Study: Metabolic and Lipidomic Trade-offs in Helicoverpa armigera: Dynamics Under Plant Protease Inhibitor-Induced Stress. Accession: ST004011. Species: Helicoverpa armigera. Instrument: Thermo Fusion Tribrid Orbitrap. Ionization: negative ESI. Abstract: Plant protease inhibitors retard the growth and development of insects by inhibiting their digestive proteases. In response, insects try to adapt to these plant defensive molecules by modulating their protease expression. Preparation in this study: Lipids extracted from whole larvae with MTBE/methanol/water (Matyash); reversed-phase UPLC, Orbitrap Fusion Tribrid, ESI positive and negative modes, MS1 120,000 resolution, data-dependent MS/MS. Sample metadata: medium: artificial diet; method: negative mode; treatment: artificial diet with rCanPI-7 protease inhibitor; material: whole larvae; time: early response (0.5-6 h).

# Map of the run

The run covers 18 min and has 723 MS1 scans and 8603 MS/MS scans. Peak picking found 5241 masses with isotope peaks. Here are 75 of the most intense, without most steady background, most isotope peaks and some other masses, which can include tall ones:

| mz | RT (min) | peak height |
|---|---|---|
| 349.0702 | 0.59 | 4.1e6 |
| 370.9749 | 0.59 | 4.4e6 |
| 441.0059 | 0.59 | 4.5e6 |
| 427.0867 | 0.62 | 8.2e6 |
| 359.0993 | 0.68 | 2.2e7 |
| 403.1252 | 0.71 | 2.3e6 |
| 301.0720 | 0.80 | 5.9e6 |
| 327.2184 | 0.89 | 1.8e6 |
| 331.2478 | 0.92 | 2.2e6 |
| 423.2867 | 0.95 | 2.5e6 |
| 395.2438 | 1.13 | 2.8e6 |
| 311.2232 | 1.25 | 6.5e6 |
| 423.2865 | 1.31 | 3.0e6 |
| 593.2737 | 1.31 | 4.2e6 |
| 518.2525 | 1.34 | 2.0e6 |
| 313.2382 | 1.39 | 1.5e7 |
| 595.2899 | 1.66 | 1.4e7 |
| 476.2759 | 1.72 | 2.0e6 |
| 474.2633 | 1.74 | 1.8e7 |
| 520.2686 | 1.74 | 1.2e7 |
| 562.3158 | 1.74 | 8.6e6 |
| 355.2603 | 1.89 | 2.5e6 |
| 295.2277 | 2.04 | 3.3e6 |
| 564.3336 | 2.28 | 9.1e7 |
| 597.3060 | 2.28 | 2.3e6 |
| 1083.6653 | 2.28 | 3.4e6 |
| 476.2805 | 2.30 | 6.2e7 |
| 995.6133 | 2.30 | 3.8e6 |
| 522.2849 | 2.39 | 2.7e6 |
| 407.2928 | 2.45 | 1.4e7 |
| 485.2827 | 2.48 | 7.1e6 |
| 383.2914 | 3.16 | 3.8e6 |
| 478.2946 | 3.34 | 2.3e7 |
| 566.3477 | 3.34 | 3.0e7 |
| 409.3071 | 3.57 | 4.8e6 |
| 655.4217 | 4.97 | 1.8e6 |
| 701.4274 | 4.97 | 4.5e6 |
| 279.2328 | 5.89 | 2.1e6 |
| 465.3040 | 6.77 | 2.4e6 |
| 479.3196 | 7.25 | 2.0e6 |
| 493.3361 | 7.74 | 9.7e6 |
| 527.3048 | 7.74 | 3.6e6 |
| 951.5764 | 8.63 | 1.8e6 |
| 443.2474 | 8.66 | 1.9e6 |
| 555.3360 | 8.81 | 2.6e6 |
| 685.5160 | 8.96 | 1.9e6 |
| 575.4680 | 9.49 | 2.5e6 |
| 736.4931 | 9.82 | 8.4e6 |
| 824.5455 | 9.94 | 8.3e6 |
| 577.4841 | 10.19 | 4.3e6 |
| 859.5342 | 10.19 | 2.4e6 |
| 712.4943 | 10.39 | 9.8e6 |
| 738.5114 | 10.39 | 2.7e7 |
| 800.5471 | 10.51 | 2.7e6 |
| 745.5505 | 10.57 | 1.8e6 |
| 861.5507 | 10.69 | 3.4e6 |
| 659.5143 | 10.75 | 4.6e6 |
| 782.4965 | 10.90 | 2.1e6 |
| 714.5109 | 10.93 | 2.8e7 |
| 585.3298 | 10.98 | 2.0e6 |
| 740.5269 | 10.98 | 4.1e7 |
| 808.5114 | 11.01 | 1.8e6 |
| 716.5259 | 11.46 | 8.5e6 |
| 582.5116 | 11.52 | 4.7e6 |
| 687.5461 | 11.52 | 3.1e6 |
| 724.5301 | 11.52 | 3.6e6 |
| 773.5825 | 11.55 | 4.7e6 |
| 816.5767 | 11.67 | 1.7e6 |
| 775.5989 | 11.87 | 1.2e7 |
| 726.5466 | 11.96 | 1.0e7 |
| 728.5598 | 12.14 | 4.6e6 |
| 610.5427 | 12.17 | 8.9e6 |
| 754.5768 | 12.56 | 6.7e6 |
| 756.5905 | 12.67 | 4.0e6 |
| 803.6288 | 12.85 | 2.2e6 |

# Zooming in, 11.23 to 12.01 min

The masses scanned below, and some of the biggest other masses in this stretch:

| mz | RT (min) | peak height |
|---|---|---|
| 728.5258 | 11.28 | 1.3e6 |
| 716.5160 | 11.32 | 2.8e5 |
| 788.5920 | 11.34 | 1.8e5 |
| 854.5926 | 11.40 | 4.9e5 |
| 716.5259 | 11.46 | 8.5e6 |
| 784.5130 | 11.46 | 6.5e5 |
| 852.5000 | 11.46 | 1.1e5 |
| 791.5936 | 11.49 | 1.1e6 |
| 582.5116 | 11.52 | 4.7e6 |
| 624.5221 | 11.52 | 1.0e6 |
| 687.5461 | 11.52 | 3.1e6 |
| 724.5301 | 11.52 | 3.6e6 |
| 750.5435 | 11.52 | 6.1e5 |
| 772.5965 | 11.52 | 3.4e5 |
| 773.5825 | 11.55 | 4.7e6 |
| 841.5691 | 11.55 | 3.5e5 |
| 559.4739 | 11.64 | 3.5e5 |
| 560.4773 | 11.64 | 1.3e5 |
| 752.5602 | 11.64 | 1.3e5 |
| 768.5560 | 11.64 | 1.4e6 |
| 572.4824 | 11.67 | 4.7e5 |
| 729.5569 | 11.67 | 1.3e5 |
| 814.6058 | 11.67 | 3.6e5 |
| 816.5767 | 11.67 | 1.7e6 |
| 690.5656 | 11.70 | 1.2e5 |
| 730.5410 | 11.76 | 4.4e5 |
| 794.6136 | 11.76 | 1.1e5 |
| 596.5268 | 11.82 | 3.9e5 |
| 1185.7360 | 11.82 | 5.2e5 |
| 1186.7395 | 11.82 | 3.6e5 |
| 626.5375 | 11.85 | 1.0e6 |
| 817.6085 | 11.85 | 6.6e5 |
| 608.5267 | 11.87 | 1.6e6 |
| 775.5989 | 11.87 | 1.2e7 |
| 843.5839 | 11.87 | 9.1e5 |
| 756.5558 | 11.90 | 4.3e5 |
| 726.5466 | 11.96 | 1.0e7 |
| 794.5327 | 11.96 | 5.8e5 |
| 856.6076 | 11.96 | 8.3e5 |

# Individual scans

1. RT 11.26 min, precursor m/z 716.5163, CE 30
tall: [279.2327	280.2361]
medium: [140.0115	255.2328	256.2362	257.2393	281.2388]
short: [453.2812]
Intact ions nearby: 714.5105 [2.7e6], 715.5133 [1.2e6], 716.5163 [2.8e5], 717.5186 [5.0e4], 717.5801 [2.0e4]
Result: Tentative composition C39H73NO8P-. What was isolated is the M+2 isotope of that ion. (p = 0.61)

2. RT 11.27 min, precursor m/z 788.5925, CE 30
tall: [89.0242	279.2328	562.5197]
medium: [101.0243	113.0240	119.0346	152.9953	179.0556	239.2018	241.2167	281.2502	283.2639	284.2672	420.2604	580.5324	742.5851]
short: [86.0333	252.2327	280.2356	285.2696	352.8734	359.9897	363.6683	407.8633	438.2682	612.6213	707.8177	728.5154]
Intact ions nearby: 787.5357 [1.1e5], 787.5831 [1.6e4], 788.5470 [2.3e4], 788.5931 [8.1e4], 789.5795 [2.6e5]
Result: Tentative composition C43H82NO11-. (p = 0.74).
Peak formulas, by exact mass: m/z 89.0242 C3H5O3- | m/z 101.0243 C4H5O3- | m/z 113.0240 C5H5O3- | m/z 119.0346 C4H7O4- | m/z 179.0556 C6H11O6- | m/z 239.2018 C15H27O2- | m/z 241.2167 C15H29O2- | m/z 252.2327 C16H30NO- | m/z 279.2328 C18H31O2- | m/z 283.2639 C18H35O2- | m/z 420.2604 C20H38NO8- | m/z 562.5197 C36H68NO3- | m/z 580.5324 C36H70NO4- | m/z 742.5851 C42H80NO9-

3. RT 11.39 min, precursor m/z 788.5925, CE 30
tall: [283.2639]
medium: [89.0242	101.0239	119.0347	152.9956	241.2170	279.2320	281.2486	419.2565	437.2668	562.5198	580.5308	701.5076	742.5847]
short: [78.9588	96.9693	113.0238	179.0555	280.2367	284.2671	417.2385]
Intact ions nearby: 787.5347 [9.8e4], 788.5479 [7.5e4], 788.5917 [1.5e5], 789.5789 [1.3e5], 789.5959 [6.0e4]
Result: Tentative composition C43H82NO11-. This scan alone may not settle the call. (p = 0.73).
Peak formulas, by exact mass: m/z 89.0242 C3H5O3- | m/z 101.0239 C4H5O3- | m/z 113.0238 C5H5O3- | m/z 119.0347 C4H7O4- | m/z 179.0555 C6H11O6- | m/z 241.2170 C15H29O2- | m/z 279.2320 C18H31O2- | m/z 281.2486 C18H33O2- | m/z 283.2639 C18H35O2- | m/z 562.5198 C36H68NO3- | m/z 580.5308 C36H70NO4- | m/z 701.5076 C38H71NO10-• | m/z 742.5847 C42H80NO9-

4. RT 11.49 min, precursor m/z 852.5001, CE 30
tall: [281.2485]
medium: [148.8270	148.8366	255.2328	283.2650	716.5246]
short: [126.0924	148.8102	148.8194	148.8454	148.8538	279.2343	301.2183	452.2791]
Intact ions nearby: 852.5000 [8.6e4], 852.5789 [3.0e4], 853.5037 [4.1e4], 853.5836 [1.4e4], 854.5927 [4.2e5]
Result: A weak lead: PE 36:4, C41H74NO8P, [M+CF3COO]-. Another ion of the same compound would help confirm this. (p = 0.61).
Peak formulas, by exact mass: m/z 126.0924 C7H12NO- | m/z 255.2328 C16H31O2- | m/z 279.2343 C15H32FO3- | m/z 281.2485 C18H33O2- | m/z 283.2650 C18H35O2-

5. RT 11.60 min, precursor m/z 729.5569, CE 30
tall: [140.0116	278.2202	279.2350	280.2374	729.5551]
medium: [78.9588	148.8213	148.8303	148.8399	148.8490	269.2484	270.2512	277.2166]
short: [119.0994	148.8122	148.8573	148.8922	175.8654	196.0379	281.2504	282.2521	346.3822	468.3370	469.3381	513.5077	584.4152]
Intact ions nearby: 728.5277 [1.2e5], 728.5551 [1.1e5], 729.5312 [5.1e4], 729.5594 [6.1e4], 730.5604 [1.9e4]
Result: Tentative composition C40H78N2O7P-. Another ion of the same compound would help confirm this. (p = 0.62).
Peak formulas, by exact mass: m/z 78.9588 O3P- | m/z 140.0116 C2H7NO4P- | m/z 196.0379 C5H11NO5P- | m/z 269.2484 C17H33O2- | m/z 277.2166 C18H29O2- | m/z 729.5551 precursor

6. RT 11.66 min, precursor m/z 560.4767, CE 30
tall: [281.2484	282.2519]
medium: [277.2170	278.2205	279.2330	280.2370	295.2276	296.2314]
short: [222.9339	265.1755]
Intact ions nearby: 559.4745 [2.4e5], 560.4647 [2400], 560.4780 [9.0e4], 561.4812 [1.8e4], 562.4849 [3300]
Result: Ion formula C36H63O4-; adduct and structure open. (p = 0.98) Class: Fatty Acyls. What was isolated is the M+1 isotope of that ion.

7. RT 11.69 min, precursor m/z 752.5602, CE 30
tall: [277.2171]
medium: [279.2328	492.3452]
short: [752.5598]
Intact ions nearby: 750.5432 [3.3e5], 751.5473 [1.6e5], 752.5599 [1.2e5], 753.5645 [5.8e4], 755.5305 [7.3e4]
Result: A weak lead: PE O-38:4, C43H80NO7P, [M-H]-. (p = 0.61).
Peak formulas, by exact mass: m/z 277.2171 C18H29O2- | m/z 279.2328 C18H31O2- | m/z 492.3452 C25H51NO6P- | m/z 752.5598 precursor

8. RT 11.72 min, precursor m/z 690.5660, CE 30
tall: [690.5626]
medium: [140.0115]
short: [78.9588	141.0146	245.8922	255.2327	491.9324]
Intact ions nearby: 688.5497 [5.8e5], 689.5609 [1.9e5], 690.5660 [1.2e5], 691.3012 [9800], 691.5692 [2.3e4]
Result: Likely the lipid PE-Cer 36:0;O2 (C38H79N2O6P, [M-H]-). What was isolated is the M+1 isotope of that ion. (p = 0.70)

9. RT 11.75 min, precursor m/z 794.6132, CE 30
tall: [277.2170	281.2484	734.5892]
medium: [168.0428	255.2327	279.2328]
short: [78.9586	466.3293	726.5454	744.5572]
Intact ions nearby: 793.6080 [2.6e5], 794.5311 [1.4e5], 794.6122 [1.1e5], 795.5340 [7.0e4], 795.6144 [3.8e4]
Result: A weak lead: SM 36:0;O3, C41H85N2O7P, [M+HCOO]-. What was isolated is the M+1 isotope of that ion. (p = 0.65) The spectrum may be mixed.

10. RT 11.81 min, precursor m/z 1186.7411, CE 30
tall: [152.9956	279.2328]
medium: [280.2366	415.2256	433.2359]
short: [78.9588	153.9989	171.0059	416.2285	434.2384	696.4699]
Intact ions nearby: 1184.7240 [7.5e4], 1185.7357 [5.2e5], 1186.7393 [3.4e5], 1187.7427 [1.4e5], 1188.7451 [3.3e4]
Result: Tentative composition C63H111O16P2-. What was isolated is the M+1 isotope of that ion. (p = 0.73)

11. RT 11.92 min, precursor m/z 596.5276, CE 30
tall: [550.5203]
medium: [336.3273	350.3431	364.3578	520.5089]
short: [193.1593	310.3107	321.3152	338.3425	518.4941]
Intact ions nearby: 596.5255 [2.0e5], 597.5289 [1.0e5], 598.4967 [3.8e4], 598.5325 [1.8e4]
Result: Ion formula C36H70NO5-; adduct and structure open. (p = 0.98). Class: Sphingolipids.
Peak formulas, by exact mass: m/z 193.1593 C13H21O- | m/z 310.3107 C20H40NO- | m/z 321.3152 C22H41O- | m/z 336.3273 C22H42NO- | m/z 338.3425 C22H44NO- | m/z 350.3431 C23H44NO- | m/z 364.3578 C24H46NO- | m/z 518.4941 C34H64NO2- | m/z 520.5089 C34H66NO2- | m/z 550.5203 C35H68NO3-

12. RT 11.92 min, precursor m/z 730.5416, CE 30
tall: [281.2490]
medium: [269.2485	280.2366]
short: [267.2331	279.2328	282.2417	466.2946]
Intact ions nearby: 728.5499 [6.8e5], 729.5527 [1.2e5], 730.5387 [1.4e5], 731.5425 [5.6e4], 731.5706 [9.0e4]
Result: Level 3: PE 17:0_18:1 | C40H78NO8P | [M-H]-. Chain lengths come from the fragments; sn-positions and double-bond positions are open.
Peak formulas, by exact mass: m/z 267.2331 C17H31O2- | m/z 269.2485 C17H33O2- | m/z 279.2328 C18H31O2- | m/z 281.2490 C18H33O2- | m/z 466.2946 C22H45NO7P-

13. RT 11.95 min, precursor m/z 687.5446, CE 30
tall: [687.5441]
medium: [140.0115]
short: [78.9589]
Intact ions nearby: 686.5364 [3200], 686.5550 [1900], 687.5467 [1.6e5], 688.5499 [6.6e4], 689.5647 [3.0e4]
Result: C38H76N2O6P-; most likely C38H77N2O6P as [M-H]-. No structure assigned. (p = 0.94). Class: Organic phosphoric acids and derivatives.
Peak formulas, by exact mass: m/z 78.9589 O3P- | m/z 140.0115 C2H7NO4P- | m/z 687.5441 precursor

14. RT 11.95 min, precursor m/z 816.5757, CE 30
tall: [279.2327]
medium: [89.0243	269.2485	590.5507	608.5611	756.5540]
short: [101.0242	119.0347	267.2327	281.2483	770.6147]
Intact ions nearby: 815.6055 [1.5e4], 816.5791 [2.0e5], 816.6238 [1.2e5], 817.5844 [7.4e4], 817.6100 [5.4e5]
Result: [M+HCOO]- of PC 17:0_18:2, C43H82NO8P (rule-based lipid annotation).
Peak formulas, by exact mass: m/z 89.0243 C3H5O3- | m/z 101.0242 C4H5O3- | m/z 119.0347 C4H7O4- | m/z 267.2327 C17H31O2- | m/z 269.2485 C17H33O2- | m/z 279.2327 C18H31O2- | m/z 281.2483 C18H33O2- | m/z 590.5507 C38H72NO3- | m/z 608.5611 C38H74NO4- | m/z 756.5540 C42H79NO8P-

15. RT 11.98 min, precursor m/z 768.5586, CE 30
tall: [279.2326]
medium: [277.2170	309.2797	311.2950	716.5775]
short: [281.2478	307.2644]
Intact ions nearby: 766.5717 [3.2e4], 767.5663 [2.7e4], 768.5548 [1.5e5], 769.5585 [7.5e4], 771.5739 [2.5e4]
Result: phosphatidylethanolamine; PE 38:3; C43H80NO8P; [M-H]-. Only the total of carbons and double bonds is known.
Peak formulas, by exact mass: m/z 277.2170 C18H29O2- | m/z 279.2326 C18H31O2- | m/z 281.2478 C18H33O2- | m/z 307.2644 C20H35O2- | m/z 309.2797 C20H37O2- | m/z 311.2950 C20H39O2-

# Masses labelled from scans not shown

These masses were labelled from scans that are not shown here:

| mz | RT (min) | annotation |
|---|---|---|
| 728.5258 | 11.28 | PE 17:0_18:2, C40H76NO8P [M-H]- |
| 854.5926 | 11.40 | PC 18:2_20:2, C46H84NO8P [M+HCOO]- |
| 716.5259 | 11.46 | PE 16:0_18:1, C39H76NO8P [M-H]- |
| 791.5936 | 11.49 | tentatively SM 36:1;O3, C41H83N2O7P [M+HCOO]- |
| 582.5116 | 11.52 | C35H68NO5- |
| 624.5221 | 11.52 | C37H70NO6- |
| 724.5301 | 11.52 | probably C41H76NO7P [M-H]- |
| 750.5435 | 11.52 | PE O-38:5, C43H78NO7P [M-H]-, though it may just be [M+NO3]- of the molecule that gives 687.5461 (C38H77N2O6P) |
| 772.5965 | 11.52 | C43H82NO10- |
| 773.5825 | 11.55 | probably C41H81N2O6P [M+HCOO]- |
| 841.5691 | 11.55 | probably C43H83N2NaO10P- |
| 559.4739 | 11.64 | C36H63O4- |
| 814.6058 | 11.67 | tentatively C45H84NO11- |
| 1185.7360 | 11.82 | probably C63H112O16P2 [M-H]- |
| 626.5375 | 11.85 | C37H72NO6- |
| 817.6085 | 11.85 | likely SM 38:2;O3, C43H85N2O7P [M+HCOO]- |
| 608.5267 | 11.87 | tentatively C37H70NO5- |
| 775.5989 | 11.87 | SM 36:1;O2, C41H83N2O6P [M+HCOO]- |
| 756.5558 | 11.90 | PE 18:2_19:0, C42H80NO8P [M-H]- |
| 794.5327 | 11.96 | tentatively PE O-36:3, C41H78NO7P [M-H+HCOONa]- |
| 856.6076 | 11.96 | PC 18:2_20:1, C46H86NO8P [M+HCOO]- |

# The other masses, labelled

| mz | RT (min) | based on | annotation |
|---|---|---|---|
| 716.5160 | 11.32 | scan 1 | perhaps an isotope peak of C39H73NO8P- |
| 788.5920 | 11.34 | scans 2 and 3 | tentatively C43H82NO11- |
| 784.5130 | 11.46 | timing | probably [M-H+HCOONa]- of the molecule that gives 716.5259 (PE 16:0_18:1) |
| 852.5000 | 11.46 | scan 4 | tentatively PE 36:4, C41H74NO8P [M+CF3COO]- |
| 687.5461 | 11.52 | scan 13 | probably C38H77N2O6P [M-H]- |
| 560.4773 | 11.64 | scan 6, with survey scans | probably an isotope peak of 559.4739 |
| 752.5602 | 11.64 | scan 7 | tentatively PE O-38:4, C43H80NO7P [M-H]- |
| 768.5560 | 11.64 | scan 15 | PE 38:3, C43H80NO8P [M-H]- |
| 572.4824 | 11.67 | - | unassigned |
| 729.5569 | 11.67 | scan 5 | tentatively C40H78N2O7P- |
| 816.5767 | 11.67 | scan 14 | PC 17:0_18:2, C43H82NO8P [M+HCOO]- |
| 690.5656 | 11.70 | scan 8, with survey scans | probably an isotope peak of 689.5623 |
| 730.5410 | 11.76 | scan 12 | PE 17:0_18:1, C40H78NO8P [M-H]- |
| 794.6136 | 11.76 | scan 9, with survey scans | probably an isotope peak of 793.6096 |
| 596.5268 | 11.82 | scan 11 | C36H70NO5- |
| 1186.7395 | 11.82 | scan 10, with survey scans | probably an isotope peak of 1185.7360 |
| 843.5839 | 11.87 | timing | probably [M+HCOO+HCOONa]- of the molecule that gives 775.5989 (SM 36:1;O2) |
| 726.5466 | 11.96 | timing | probably [M-H]- of the molecule that gives 794.5327 (tentatively PE O-36:3) |

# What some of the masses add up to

- At 11.46 min, 2 masses probably come from one molecule, PE 16:0_18:1 (C39H76NO8P): 716.5259 [M-H]- and 784.5130 [M-H+HCOONa]-.
- At 11.87 min, 2 masses probably come from one molecule, SM 36:1;O2 (C41H83N2O6P): 775.5989 [M+HCOO]- and 843.5839 [M+HCOO+HCOONa]-.
- At 11.96 min, 2 masses probably come from one molecule, tentatively PE O-36:3 (C41H78NO7P): 794.5327 [M-H+HCOONa]- and 726.5466 [M-H]-.